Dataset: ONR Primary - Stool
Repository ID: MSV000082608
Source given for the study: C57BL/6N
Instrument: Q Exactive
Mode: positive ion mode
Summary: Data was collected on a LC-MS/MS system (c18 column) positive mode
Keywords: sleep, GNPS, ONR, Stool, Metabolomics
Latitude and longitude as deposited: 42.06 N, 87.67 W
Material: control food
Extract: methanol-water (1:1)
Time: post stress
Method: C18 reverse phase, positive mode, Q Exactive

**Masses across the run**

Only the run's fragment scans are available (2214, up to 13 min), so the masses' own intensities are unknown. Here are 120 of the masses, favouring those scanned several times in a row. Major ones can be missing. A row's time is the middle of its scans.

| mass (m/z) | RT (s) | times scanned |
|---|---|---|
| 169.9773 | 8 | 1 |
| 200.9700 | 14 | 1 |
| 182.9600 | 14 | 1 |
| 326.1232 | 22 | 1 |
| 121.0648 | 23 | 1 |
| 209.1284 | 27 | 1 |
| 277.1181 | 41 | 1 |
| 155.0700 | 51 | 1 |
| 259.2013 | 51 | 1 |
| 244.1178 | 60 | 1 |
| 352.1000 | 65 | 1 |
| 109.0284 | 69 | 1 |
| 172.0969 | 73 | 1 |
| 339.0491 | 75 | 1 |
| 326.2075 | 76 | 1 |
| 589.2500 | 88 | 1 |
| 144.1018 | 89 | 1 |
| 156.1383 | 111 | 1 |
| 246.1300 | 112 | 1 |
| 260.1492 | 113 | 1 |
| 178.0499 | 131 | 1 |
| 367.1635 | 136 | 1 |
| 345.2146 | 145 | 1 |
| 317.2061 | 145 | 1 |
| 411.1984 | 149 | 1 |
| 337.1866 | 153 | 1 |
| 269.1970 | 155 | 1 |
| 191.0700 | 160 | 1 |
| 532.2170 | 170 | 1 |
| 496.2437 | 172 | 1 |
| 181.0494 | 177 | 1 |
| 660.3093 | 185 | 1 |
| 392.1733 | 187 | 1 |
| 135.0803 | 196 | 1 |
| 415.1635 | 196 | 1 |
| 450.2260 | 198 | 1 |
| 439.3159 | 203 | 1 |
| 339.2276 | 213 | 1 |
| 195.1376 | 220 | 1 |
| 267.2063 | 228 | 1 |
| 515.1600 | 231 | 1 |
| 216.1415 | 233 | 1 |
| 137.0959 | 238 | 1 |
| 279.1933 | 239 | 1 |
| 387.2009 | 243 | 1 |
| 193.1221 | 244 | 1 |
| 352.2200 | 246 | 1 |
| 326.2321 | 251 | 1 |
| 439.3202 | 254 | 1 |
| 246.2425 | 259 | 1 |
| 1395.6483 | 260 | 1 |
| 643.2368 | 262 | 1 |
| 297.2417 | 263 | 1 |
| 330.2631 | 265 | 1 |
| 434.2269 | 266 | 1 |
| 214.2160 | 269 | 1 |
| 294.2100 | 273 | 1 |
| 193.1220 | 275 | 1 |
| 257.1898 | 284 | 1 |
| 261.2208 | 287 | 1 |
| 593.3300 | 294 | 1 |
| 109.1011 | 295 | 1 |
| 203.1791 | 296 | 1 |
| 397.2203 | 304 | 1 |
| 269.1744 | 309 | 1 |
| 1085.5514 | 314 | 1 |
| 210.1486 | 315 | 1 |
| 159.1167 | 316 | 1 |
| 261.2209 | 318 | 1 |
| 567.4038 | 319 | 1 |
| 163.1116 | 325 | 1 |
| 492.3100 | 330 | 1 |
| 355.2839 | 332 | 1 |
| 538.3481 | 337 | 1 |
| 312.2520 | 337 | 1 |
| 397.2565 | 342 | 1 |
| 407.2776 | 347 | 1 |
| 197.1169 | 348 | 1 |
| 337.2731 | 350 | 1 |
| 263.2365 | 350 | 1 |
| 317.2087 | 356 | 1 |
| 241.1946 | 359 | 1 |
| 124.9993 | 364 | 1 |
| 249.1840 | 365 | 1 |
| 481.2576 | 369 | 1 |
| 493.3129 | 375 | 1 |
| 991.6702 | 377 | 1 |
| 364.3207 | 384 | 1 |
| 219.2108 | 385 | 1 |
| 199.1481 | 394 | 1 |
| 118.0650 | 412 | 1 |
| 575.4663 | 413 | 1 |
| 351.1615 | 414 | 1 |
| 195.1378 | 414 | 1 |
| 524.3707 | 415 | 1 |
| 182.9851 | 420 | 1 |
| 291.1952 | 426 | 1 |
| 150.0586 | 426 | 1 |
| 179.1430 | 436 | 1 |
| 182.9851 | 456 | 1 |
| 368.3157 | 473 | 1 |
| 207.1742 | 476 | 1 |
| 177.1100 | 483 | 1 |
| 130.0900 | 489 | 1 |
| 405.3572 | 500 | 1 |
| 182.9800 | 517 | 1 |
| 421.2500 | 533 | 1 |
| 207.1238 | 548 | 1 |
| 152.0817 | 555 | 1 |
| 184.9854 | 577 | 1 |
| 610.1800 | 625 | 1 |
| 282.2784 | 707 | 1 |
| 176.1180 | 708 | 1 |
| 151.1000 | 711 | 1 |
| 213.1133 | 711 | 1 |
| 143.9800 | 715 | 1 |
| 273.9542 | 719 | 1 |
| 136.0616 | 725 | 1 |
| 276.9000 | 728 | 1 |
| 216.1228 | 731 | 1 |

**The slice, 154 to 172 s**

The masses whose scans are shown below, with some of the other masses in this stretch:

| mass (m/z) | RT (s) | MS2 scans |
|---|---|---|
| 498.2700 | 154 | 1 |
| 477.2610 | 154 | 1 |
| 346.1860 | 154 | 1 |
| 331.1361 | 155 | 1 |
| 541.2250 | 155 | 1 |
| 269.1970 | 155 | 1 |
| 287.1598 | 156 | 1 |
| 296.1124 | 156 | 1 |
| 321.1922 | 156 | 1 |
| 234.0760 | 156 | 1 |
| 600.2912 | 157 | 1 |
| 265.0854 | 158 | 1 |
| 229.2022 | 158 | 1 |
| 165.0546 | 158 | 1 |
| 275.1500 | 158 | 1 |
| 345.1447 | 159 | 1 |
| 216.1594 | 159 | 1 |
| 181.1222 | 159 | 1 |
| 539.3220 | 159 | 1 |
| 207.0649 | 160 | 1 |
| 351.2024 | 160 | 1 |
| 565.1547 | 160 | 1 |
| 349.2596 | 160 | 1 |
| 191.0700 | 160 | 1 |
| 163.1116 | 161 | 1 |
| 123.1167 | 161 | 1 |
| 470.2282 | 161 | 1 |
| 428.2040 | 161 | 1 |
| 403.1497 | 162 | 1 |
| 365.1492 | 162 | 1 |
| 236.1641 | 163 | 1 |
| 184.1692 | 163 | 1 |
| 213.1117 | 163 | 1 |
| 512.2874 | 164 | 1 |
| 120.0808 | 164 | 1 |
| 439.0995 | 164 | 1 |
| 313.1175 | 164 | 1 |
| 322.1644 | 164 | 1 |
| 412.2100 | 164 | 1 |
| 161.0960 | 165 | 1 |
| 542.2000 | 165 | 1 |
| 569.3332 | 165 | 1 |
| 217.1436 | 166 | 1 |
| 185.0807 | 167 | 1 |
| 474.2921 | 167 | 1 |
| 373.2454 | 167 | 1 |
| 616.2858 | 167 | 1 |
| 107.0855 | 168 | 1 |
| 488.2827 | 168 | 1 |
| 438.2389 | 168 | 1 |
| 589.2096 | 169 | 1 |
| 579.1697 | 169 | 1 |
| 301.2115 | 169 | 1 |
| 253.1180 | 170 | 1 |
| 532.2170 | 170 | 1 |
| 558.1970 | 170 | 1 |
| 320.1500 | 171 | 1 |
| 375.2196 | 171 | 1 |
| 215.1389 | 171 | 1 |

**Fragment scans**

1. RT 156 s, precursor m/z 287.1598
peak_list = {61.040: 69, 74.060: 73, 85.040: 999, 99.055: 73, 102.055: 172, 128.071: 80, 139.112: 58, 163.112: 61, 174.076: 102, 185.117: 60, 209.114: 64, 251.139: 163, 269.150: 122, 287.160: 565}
Best ion formula, uncertain: C13H23N2O5+. (p = 0.72).
Assigned peaks:
- 74.060 = C3H8NO+
- 85.040 = C3H5N2O+
- 99.055 = C4H7N2O+
- 102.055 = C4H8NO2+
- 128.071 = C6H10NO2+
- 139.112 = C9H15O+
- 163.112 = C11H15O+
- 174.076 = C7H12NO4+
- 185.117 = C10H17O3+
- 251.139 = C13H19N2O3+ (loss of 2 H2O)
- 269.150 = C13H21N2O4+ (loss of H2O)
- 287.160 = C13H23N2O5+ (precursor)

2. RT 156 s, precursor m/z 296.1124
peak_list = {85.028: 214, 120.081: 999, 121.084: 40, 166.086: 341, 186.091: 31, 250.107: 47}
C14H18NO6+; most likely C14H17NO6 as [M+H]+. No structure assigned. (p = 0.99). Class: Carboxylic acids and derivatives.
Assigned peaks:
- 85.028 = C4H5O2+
- 120.081 = C8H10N+
- 166.086 = C9H12NO2+
- 250.107 = C13H16NO4+ (loss of CH2O2)
Possible structures for C14H17NO6 [M+H]+ (probability):
- O=C(CCC(O)C(=O)O)NC(Cc1ccccc1)C(=O)O (in silico) (0.20)
- 2-[[(1R)-1-carboxy-2-phenylethyl]amino]pentanedioic acid, O=C(O)CCC(NC(Cc1ccccc1)C(=O)O)C(=O)O (0.03)
- none of these (0.77)

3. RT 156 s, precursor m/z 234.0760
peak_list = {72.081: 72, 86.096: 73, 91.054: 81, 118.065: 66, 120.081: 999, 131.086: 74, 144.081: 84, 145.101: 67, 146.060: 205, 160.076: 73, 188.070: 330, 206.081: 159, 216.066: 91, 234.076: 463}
The ion is C12H12NO4+. (p = 1.00).
Assigned peaks:
- 91.054 = C7H7+
- 118.065 = C8H8N+
- 120.081 = C8H10N+
- 131.086 = C10H11+
- 144.081 = C10H10N+ (loss of C2H2O4)
- 146.060 = C9H8NO+ (loss of C3H4O3)
- 160.076 = C10H10NO+ (loss of C2H2O3)
- 188.070 = C11H10NO2+ (loss of CH2O2)
- 206.081 = C11H12NO3+ (loss of CO)
- 216.066 = C12H10NO3+ (loss of H2O)
- 234.076 = C12H12NO4+ (precursor)
Possible structures for C12H13NO5 [M+H-H2O]+ (probability):
- n-carboxyacetyl-d-phenylalanine, O=C(O)CC(=O)NC(Cc1ccccc1)C(=O)O (0.53)
- none of these (0.47)

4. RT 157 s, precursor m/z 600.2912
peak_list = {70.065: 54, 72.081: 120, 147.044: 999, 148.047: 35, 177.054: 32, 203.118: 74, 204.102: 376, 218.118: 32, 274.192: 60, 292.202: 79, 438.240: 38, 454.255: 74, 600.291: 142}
C31H42N3O9+; most likely C31H41N3O9 as [M+H]+. No structure assigned. (p = 0.98).
Assigned peaks:
- 70.065 = C4H8N+
- 72.081 = C4H10N+
- 147.044 = C9H7O2+
- 203.118 = C12H15N2O+
- 204.102 = C12H14NO2+
- 274.192 = C16H24N3O+
- 292.202 = C16H26N3O2+
- 454.255 = C22H36N3O7+
- 600.291 = C31H42N3O9+ (precursor)

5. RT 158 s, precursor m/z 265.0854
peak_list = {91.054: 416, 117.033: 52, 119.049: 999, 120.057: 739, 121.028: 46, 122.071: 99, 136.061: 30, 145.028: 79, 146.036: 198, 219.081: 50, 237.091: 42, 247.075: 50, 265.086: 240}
The ion is C17H13O3+. (p = 0.98).
Assigned peaks:
- 91.054 = C7H7+
- 117.033 = C8H5O+
- 119.049 = C8H7O+
- 120.057 = C8H8O+•
- 121.028 = C7H5O2+
- 145.028 = C9H5O2+
- 146.036 = C9H6O2+•
- 219.081 = C16H11O+ (loss of CH2O2)
- 237.091 = C16H13O2+ (loss of CO)
- 247.075 = C17H11O2+ (loss of H2O)
- 265.086 = C17H13O3+ (precursor)

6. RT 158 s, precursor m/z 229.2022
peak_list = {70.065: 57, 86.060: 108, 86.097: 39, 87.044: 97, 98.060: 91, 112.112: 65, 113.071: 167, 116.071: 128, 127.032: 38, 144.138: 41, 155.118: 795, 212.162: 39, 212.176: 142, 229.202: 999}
C11H25N4O+; most likely C11H24N4O as [M+H]+. No structure assigned. (p = 0.88).
Assigned peaks:
- 70.065 = C4H8N+
- 86.060 = C4H8NO+
- 86.097 = C5H12N+
- 98.060 = C5H8NO+
- 112.112 = C7H14N+
- 113.071 = C5H9N2O+
- 144.138 = C8H18NO+ (loss of C3H7N3)
- 155.118 = C8H15N2O+ (loss of C3H10N2)
- 212.176 = C11H22N3O+ (loss of NH3)
- 229.202 = C11H25N4O+ (precursor)
Possible structures for C11H24N4O [M+H]+ (probability):
- NCCCNCCCCN1CCCNC1=O (in silico) (0.15)
- N-(3-aminopropyl)-N'-(3-isocyanatopropyl)butane-1,4-diamine, NCCCNCCCCNCCCN=C=O (0.03)
- none of these (0.82)

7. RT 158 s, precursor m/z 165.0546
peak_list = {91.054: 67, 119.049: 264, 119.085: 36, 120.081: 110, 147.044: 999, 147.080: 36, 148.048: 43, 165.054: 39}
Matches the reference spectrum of p-coumaric acid. Formula C9H8O3, ion [M+H]+, structure O=C(O)C=Cc1ccc(O)cc1. The isomer 3-hydroxycinnamic acid (O=C(O)C=Cc1cccc(O)c1) fits about as well.
Assigned peaks:
- 91.054 = C7H7+ (loss of C2H2O3)
- 119.049 = C8H7O+ (loss of CH2O2)
- 147.044 = C9H7O2+ (loss of H2O)
- 165.054 = C9H9O3+ (precursor)

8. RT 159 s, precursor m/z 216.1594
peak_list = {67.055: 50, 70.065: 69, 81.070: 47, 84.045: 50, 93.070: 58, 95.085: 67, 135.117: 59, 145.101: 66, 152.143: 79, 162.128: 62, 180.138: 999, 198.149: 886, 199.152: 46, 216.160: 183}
C11H22NO3+; most likely C11H21NO3 as [M+H]+. No structure assigned. (p = 0.89).
Assigned peaks:
- 67.055 = C5H7+
- 70.065 = C4H8N+
- 81.070 = C6H9+
- 84.045 = C4H6NO+
- 93.070 = C7H9+
- 95.085 = C7H11+
- 135.117 = C10H15+
- 145.101 = C11H13+
- 152.143 = C10H18N+ (loss of CH2O2 + H2O)
- 162.128 = C11H16N+ (loss of 3 H2O)
- 180.138 = C11H18NO+ (loss of 2 H2O)
- 198.149 = C11H20NO2+ (loss of H2O)
- 216.160 = C11H22NO3+ (precursor)

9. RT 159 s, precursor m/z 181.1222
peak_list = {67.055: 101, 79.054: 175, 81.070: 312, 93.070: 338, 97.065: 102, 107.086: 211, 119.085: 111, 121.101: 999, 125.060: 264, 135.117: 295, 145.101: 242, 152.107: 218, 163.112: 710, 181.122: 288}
C11H17O2+; most likely C11H16O2 as [M+H]+. No structure assigned. (p = 0.80).
Assigned peaks:
- 67.055 = C5H7+
- 79.054 = C6H7+
- 81.070 = C6H9+
- 93.070 = C7H9+ (loss of C4H8O2)
- 97.065 = C6H9O+ (loss of C5H8O)
- 107.086 = C8H11+ (loss of C3H6O2)
- 119.085 = C9H11+ (loss of C2H6O2)
- 121.101 = C9H13+ (loss of C2H4O2)
- 125.060 = C7H9O2+ (loss of C4H8)
- 135.117 = C10H15+ (loss of CH2O2)
- 145.101 = C11H13+ (loss of 2 H2O)
- 163.112 = C11H15O+ (loss of H2O)
- 181.122 = C11H17O2+ (precursor)

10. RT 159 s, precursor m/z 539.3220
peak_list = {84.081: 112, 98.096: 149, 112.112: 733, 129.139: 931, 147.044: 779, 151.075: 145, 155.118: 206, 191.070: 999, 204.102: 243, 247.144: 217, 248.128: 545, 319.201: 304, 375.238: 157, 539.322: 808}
C30H43N4O5+; most likely C30H42N4O5 as [M+H]+. No structure assigned. (p = 0.98).
Assigned peaks:
- 84.081 = C5H10N+
- 98.096 = C6H12N+
- 112.112 = C7H14N+
- 129.139 = C7H17N2+
- 147.044 = C9H7O2+
- 151.075 = C9H11O2+
- 155.118 = C8H15N2O+
- 191.070 = C11H11O3+
- 204.102 = C12H14NO2+
- 247.144 = C14H19N2O2+
- 248.128 = C14H18NO3+
- 319.201 = C18H27N2O3+
- 375.238 = C20H31N4O3+
- 539.322 = C30H43N4O5+ (precursor)
Possible structures for C30H42N4O5 [M+H]+ (probability):
- COc1ccc(C=CC(=O)N2CCCCNCCCNC(c3ccc(O)cc3)CC(=O)NCCC2)cc1OC (in silico) (0.13)
- none of these (0.87)

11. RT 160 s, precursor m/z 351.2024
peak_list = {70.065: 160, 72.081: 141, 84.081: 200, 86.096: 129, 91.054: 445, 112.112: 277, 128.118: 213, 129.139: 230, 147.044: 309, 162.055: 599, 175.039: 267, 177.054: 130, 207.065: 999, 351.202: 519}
C17H27N4O4+; most likely C17H26N4O4 as [M+H]+. No structure assigned. (p = 0.79).
Assigned peaks:
- 70.065 = C4H8N+
- 72.081 = C4H10N+
- 84.081 = C5H10N+
- 86.096 = C5H12N+
- 91.054 = C7H7+
- 112.112 = C7H14N+
- 128.118 = C6H14N3+
- 129.139 = C7H17N2+
- 147.044 = C9H7O2+
- 162.055 = C9H8NO2+
- 175.039 = C10H7O3+
- 177.054 = C10H9O3+
- 207.065 = C11H11O4+
- 351.202 = C17H27N4O4+ (precursor)
Possible structures for C17H26N4O4 [M+H]+ (probability):
- COc1cc(C=CC(=O)NCCCCCN=C(N)N)cc(OC)c1O (in silico) (0.13)
- none of these (0.87)

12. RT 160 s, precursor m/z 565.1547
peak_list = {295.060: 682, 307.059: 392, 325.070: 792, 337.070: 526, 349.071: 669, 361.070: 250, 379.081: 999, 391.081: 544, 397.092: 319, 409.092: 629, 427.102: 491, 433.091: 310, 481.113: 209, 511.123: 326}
Neutral formula C26H28O14 ([M+H]+); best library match Isoschaftoside, SMILES O=c1cc(-c2ccc(O)cc2)oc2c(C3OC(CO)C(O)C(O)C3O)c(O)c(C3OCC(O)C(O)C3O)c(O)c12. The isomer Schaftoside (O=c1cc(-c2ccc(O)cc2)oc2c(C3OCC(O)C(O)C3O)c(O)c(C3OC(CO)C(O)C(O)C3O)c(O)c12) fits about as well.
Assigned peaks:
- 295.060 = C17H11O5+
- 307.059 = C18H11O5+
- 325.070 = C18H13O6+
- 337.070 = C19H13O6+
- 397.092 = C21H17O8+
- 427.102 = C22H19O9+
- 433.091 = C24H17O8+
- 481.113 = C25H21O10+
- 511.123 = C26H23O11+ (loss of 3 H2O)

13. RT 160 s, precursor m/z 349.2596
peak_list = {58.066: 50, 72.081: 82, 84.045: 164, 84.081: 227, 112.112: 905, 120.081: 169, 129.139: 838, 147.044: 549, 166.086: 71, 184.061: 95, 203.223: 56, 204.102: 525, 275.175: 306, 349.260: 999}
C19H33N4O2+; most likely C19H32N4O2 as [M+H]+. No structure assigned. (p = 0.97).
Assigned peaks:
- 58.066 = C3H8N+
- 72.081 = C4H10N+
- 84.045 = C4H6NO+
- 84.081 = C5H10N+
- 112.112 = C7H14N+
- 120.081 = C8H10N+
- 129.139 = C7H17N2+
- 147.044 = C9H7O2+
- 166.086 = C9H12NO2+
- 203.223 = C10H27N4+
- 204.102 = C12H14NO2+
- 275.175 = C16H23N2O2+ (loss of C3H10N2)
- 349.260 = C19H33N4O2+ (precursor)
Possible structures for C19H32N4O2 [M+H]+ (probability):
- NCCCNCCCCNCCCNC(=O)C=Cc1ccc(O)cc1 (in silico) (0.19)
- NCCCNCCCCNCCCNC(=O)C=Cc1cccc(O)c1 (0.13)
- none of these (0.68)

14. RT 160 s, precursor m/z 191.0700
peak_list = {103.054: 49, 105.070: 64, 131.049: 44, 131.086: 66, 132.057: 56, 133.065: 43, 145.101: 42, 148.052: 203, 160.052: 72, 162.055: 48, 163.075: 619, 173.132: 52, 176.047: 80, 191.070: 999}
The ion is C11H11O3+. (p = 1.00). Class: Cinnamic acids and derivatives.
Assigned peaks:
- 103.054 = C8H7+ (loss of C3H4O3)
- 105.070 = C8H9+ (loss of C3H2O3)
- 131.049 = C9H7O+ (loss of C2H4O2)
- 133.065 = C9H9O+ (loss of C2H2O2)
- 148.052 = C9H8O2+•
- 160.052 = C10H8O2+•
- 163.075 = C10H11O2+ (loss of CO)
- 176.047 = C10H8O3+•
- 191.070 = C11H11O3+ (precursor)

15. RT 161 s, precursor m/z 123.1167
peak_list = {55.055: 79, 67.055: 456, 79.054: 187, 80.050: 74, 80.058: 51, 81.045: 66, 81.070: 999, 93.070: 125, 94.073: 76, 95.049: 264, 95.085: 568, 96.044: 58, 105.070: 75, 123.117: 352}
The ion is C9H15+. (p = 1.00).
Assigned peaks:
- 55.055 = C4H7+ (loss of C5H8)
- 67.055 = C5H7+ (loss of C4H8)
- 79.054 = C6H7+ (loss of C3H8)
- 81.070 = C6H9+ (loss of C3H6)
- 93.070 = C7H9+ (loss of C2H6)
- 95.085 = C7H11+ (loss of C2H4)
- 123.117 = C9H15+ (precursor)

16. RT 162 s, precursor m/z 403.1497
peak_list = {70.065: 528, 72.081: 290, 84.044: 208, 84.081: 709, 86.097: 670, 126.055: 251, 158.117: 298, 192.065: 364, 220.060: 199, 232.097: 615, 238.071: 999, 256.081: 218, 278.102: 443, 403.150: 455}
Tentative formulas, best first: C20H23N2O7+, score 0.65. If right, neutral C20H22N2O7, [M+H]+. Assuming C20H23N2O7+: assigned product ions: 278.102 C14H16NO5+, 256.081 C11H14NO6+, 238.071 C11H12NO5+, 232.097 C13H14NO3+, 220.060 C11H10NO4+, 192.065 C10H10NO3+, 158.117 C8H16NO2+, 126.055 C6H8NO2+, 86.097 C5H12N+, 84.081 C5H10N+, 84.044 C4H6NO+, 72.081 C4H10N+, 70.065 C4H8N+.

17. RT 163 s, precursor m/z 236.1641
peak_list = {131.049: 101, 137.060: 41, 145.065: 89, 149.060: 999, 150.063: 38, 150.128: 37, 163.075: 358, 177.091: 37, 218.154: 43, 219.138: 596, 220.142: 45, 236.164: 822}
The ion is C14H22NO2+. (p = 1.00).
Assigned peaks:
- 137.060 = C8H9O2+ (loss of C6H13N)
- 149.060 = C9H9O2+ (loss of C5H13N)
- 163.075 = C10H11O2+ (loss of C4H11N)
- 218.154 = C14H20NO+ (loss of H2O)
- 219.138 = C14H19O2+ (loss of NH3)
- 236.164 = C14H22NO2+ (precursor)

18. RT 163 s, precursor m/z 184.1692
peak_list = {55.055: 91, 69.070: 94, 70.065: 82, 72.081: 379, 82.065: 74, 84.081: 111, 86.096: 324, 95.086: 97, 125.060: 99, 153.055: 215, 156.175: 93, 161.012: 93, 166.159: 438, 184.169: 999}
The ion is C11H22NO+. (p = 0.98).
Assigned peaks:
- 55.055 = C4H7+
- 69.070 = C5H9+
- 70.065 = C4H8N+
- 72.081 = C4H10N+
- 82.065 = C5H8N+
- 84.081 = C5H10N+
- 86.096 = C5H12N+ (loss of C6H10O)
- 95.086 = C7H11+ (loss of C4H11NO)
- 156.175 = C10H22N+ (loss of CO)
- 166.159 = C11H20N+ (loss of H2O)
- 184.169 = C11H22NO+ (precursor)

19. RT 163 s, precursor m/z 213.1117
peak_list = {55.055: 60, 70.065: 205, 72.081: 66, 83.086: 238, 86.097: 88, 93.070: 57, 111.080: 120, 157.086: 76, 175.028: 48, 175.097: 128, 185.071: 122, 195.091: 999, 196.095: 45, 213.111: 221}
Small ions: 157.086 C8H13O3+, 111.080 C7H11O+, 93.070 C7H9+, 83.086 C6H11+, 72.081 C4H10N+, 70.065 C4H8N+, 55.055 C4H7+.

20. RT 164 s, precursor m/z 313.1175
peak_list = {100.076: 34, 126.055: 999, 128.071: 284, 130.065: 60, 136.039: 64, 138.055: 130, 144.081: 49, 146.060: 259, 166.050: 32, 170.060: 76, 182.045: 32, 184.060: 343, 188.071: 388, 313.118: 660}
C17H17N2O4+; most likely C17H16N2O4 as [M+H]+. No structure assigned. (p = 0.99).
Assigned peaks:
- 126.055 = C6H8NO2+
- 128.071 = C6H10NO2+
- 130.065 = C9H8N+
- 136.039 = C7H6NO2+
- 138.055 = C7H8NO2+
- 144.081 = C10H10N+
- 146.060 = C9H8NO+
- 170.060 = C11H8NO+
- 184.060 = C8H10NO4+
- 188.071 = C11H10NO2+
- 313.118 = C17H17N2O4+ (precursor)
Possible structures for C17H16N2O4 [M+H]+ (probability):
- Calipyridone C, Cc1cc(O)cc(=O)n1C(Cc1c[nH]c2ccccc12)C(=O)O (0.50)
- 2-(2,6-dihydroxyanilino)-3-(1H-indol-3-yl)propanoic acid, O=C(O)C(Cc1c[nH]c2ccccc12)Nc1c(O)cccc1O (0.03)
- none of these (0.47)

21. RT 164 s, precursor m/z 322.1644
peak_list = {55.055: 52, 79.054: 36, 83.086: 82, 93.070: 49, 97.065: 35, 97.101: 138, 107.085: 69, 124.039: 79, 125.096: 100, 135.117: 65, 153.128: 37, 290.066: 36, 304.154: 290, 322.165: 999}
The ion is C17H24NO5+. (p = 0.97).
Assigned peaks:
- 55.055 = C4H7+
- 79.054 = C6H7+
- 83.086 = C6H11+
- 93.070 = C7H9+
- 97.065 = C6H9O+
- 97.101 = C7H13+
- 107.085 = C8H11+
- 124.039 = C6H6NO2+
- 125.096 = C8H13O+
- 135.117 = C10H15+
- 153.128 = C10H17O+
- 304.154 = C17H22NO4+ (loss of H2O)
- 322.165 = C17H24NO5+ (precursor)

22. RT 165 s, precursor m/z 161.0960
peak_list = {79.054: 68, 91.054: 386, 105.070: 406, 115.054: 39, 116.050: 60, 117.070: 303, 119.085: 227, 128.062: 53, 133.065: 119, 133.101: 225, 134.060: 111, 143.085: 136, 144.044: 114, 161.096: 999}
The ion is C11H13O+. (p = 1.00).
Assigned peaks:
- 79.054 = C6H7+ (loss of C5H6O)
- 91.054 = C7H7+ (loss of C4H6O)
- 105.070 = C8H9+ (loss of C3H4O)
- 115.054 = C9H7+ (loss of C2H6O)
- 117.070 = C9H9+ (loss of C2H4O)
- 119.085 = C9H11+ (loss of C2H2O)
- 128.062 = C10H8+•
- 133.065 = C9H9O+ (loss of C2H4)
- 133.101 = C10H13+ (loss of CO)
- 143.085 = C11H11+ (loss of H2O)
- 161.096 = C11H13O+ (precursor)

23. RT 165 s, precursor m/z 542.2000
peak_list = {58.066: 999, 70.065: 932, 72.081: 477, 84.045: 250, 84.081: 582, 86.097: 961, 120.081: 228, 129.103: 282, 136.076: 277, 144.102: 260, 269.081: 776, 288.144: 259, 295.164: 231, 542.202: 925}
Best ion formula, uncertain: C28H32NO10+. This scan alone may not settle the call. (p = 0.55).
Assigned peaks:
- 58.066 = C3H8N+
- 70.065 = C4H8N+
- 72.081 = C4H10N+
- 84.045 = C4H6NO+
- 84.081 = C5H10N+
- 86.097 = C5H12N+
- 120.081 = C8H10N+
- 136.076 = C8H10NO+
- 144.102 = C7H14NO2+
- 269.081 = C16H13O4+
- 288.144 = C13H22NO6+
- 542.202 = C28H32NO10+ (precursor)

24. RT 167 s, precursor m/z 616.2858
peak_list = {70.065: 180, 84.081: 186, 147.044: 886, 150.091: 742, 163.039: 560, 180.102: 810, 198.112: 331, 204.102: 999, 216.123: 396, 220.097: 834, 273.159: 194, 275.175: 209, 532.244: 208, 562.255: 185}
C31H42N3O10+; most likely C31H41N3O10 as [M+H]+. No structure assigned. (p = 0.92).
Assigned peaks:
- 70.065 = C4H8N+
- 84.081 = C5H10N+
- 147.044 = C9H7O2+
- 150.091 = C9H12NO+
- 163.039 = C9H7O3+
- 180.102 = C10H14NO2+
- 198.112 = C10H16NO3+
- 204.102 = C12H14NO2+
- 216.123 = C10H18NO4+
- 220.097 = C12H14NO3+
- 273.159 = C16H21N2O2+
- 275.175 = C16H23N2O2+
- 532.244 = C30H34N3O6+
- 562.255 = C31H36N3O7+ (loss of 3 H2O)
Possible structures for C31H41N3O10 [M+H]+ (probability):
- O=C(C=Cc1ccc(O)cc1)NCCCN(CCCCNCC(=O)C(O)C(O)C(O)CO)C(=O)C=Cc1ccc(O)c(O)c1 (in silico) (0.12)
- none of these (0.88)

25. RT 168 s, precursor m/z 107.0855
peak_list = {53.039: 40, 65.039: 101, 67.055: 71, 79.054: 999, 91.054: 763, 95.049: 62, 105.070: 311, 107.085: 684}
The ion is C8H11+. Possibly formed in the source. (p = 1.00).
Assigned peaks:
- 53.039 = C4H5+ (loss of C4H6)
- 65.039 = C5H5+ (loss of C3H6)
- 67.055 = C5H7+ (loss of C3H4)
- 79.054 = C6H7+ (loss of C2H4)
- 91.054 = C7H7+ (loss of CH4)
- 107.085 = C8H11+ (precursor)

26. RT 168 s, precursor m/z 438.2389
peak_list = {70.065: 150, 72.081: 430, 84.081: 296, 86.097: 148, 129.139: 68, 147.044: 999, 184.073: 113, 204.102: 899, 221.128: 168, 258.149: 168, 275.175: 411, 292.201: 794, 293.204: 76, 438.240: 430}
Tentative: Dicoumaroyl Spermidine (C25H31N3O4, [M+H]+), O=C(C=Cc1ccc(O)cc1)NCCCCNCCCNC(=O)C=Cc1ccc(O)cc1, or a close isomer.
Assigned peaks:
- 72.081 = C4H10N+
- 129.139 = C7H17N2+
- 147.044 = C9H7O2+
- 204.102 = C12H14NO2+
- 221.128 = C12H17N2O2+
- 275.175 = C16H23N2O2+
- 292.201 = C16H26N3O2+
- 438.240 = C25H32N3O4+ (precursor)

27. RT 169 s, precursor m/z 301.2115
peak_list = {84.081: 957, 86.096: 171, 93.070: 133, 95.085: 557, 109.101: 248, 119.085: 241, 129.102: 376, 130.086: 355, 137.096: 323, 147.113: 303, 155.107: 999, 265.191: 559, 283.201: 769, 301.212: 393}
C15H29N2O4+; most likely C15H28N2O4 as [M+H]+. No structure assigned. (p = 0.95).
Assigned peaks:
- 84.081 = C5H10N+
- 86.096 = C5H12N+
- 93.070 = C7H9+
- 95.085 = C7H11+
- 109.101 = C8H13+
- 119.085 = C9H11+
- 129.102 = C6H13N2O+
- 130.086 = C6H12NO2+
- 137.096 = C9H13O+
- 147.113 = C6H15N2O2+
- 155.107 = C9H15O2+
- 265.191 = C15H25N2O2+ (loss of 2 H2O)
- 283.201 = C15H27N2O3+ (loss of H2O)
- 301.212 = C15H29N2O4+ (precursor)
Possible structures for C15H28N2O4 [M+H]+ (probability):
- 6-amino-2-(4-oxononanoylamino)hexanoic acid, CCCCCC(=O)CCC(=O)NC(CCCCN)C(=O)O (0.12)
- 6-amino-2-(8-oxononanoylamino)hexanoic acid, CC(=O)CCCCCCC(=O)NC(CCCCN)C(=O)O (0.10)
- none of these (0.78)

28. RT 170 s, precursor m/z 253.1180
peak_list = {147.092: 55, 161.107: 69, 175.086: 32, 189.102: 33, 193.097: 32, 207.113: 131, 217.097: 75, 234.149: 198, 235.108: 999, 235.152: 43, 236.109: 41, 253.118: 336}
C12H17N2O4+; most likely C12H16N2O4 as [M+H]+. No structure assigned. (p = 0.95).
Assigned peaks:
- 147.092 = C9H11N2+
- 161.107 = C10H13N2+ (loss of C2H4O4)
- 207.113 = C11H15N2O2+ (loss of CH2O2)
- 217.097 = C12H13N2O2+ (loss of 2 H2O)
- 235.108 = C12H15N2O3+ (loss of H2O)
- 253.118 = C12H17N2O4+ (precursor)
Possible structures for C12H16N2O4 [M+H]+ (probability):
- 3-ethyl-2,5-pyrazinedipropanoic acid, CCc1nc(CCC(=O)O)cnc1CCC(=O)O (0.32)
- Cc1nc(CCC(=O)O)c(C)nc1CCC(=O)O (0.13)
- OCC1Cc2nc3c(nc2CO1)C(CO)OCC3 (0.05)
- none of these (0.50)

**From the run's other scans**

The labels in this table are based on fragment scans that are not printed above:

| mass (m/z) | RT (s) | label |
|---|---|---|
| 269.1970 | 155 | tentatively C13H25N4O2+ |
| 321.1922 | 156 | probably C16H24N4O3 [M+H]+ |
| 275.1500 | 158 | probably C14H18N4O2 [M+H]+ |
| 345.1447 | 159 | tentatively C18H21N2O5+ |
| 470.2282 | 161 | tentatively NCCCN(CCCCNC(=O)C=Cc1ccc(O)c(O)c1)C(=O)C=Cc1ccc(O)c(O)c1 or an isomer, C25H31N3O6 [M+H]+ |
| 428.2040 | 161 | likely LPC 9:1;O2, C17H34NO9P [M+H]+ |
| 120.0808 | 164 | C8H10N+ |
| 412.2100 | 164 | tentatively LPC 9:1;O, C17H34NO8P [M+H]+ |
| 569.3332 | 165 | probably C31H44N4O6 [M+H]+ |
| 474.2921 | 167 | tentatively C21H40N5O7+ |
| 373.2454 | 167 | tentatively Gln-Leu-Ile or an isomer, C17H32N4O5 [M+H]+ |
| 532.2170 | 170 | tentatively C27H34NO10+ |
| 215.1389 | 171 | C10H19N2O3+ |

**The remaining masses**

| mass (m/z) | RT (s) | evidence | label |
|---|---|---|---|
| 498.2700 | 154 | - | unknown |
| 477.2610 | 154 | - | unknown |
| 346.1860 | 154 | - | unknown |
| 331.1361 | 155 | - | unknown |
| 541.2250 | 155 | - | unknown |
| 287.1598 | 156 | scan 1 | tentatively C13H23N2O5+ |
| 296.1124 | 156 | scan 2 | probably C14H17NO6 [M+H]+ |
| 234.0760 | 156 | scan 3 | C12H12NO4+ |
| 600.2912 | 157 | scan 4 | probably C31H41N3O9 [M+H]+ |
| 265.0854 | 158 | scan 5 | C17H13O3+ |
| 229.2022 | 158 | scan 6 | probably C11H24N4O [M+H]+ |
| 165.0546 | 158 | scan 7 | putatively p-coumaric acid or an isomer, C9H8O3 [M+H]+ |
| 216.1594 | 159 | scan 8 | probably C11H21NO3 [M+H]+ |
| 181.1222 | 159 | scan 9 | probably C11H16O2 [M+H]+ |
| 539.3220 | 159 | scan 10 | probably C30H42N4O5 [M+H]+ |
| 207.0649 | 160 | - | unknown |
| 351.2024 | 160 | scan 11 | probably C17H26N4O4 [M+H]+ |
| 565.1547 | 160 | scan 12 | putatively Isoschaftoside or an isomer, C26H28O14 [M+H]+ |
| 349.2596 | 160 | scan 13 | probably C19H32N4O2 [M+H]+ |
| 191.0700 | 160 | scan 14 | C11H11O3+ |
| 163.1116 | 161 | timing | probably [M+H-H2O]+ of the molecule that gives 181.1222 (C11H16O2) |
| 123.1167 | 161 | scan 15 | C9H15+ |
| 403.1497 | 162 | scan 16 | unknown |
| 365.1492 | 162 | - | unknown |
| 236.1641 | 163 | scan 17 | C14H22NO2+ |
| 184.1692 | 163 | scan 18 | C11H22NO+ |
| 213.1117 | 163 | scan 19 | unknown |
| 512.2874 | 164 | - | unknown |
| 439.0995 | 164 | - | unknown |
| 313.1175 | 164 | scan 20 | probably C17H16N2O4 [M+H]+ |
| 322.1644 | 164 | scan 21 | C17H24NO5+ |
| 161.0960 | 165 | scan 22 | C11H13O+ |
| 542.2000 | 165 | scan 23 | tentatively C28H32NO10+ |
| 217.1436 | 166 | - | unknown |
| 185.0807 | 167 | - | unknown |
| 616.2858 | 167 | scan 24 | probably C31H41N3O10 [M+H]+ |
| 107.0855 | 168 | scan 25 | C8H11+ |
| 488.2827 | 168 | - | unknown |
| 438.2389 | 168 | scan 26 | tentatively Dicoumaroyl Spermidine or an isomer, C25H31N3O4 [M+H]+ |
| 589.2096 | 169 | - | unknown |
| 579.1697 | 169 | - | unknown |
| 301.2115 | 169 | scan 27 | probably C15H28N2O4 [M+H]+ |
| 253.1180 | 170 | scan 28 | probably C12H16N2O4 [M+H]+ |
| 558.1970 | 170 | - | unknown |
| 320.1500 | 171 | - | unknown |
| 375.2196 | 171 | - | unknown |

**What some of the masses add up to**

- At 159 s, 2 masses probably come from one molecule, C11H16O2: 181.1222 [M+H]+ and 163.1116 [M+H-H2O]+.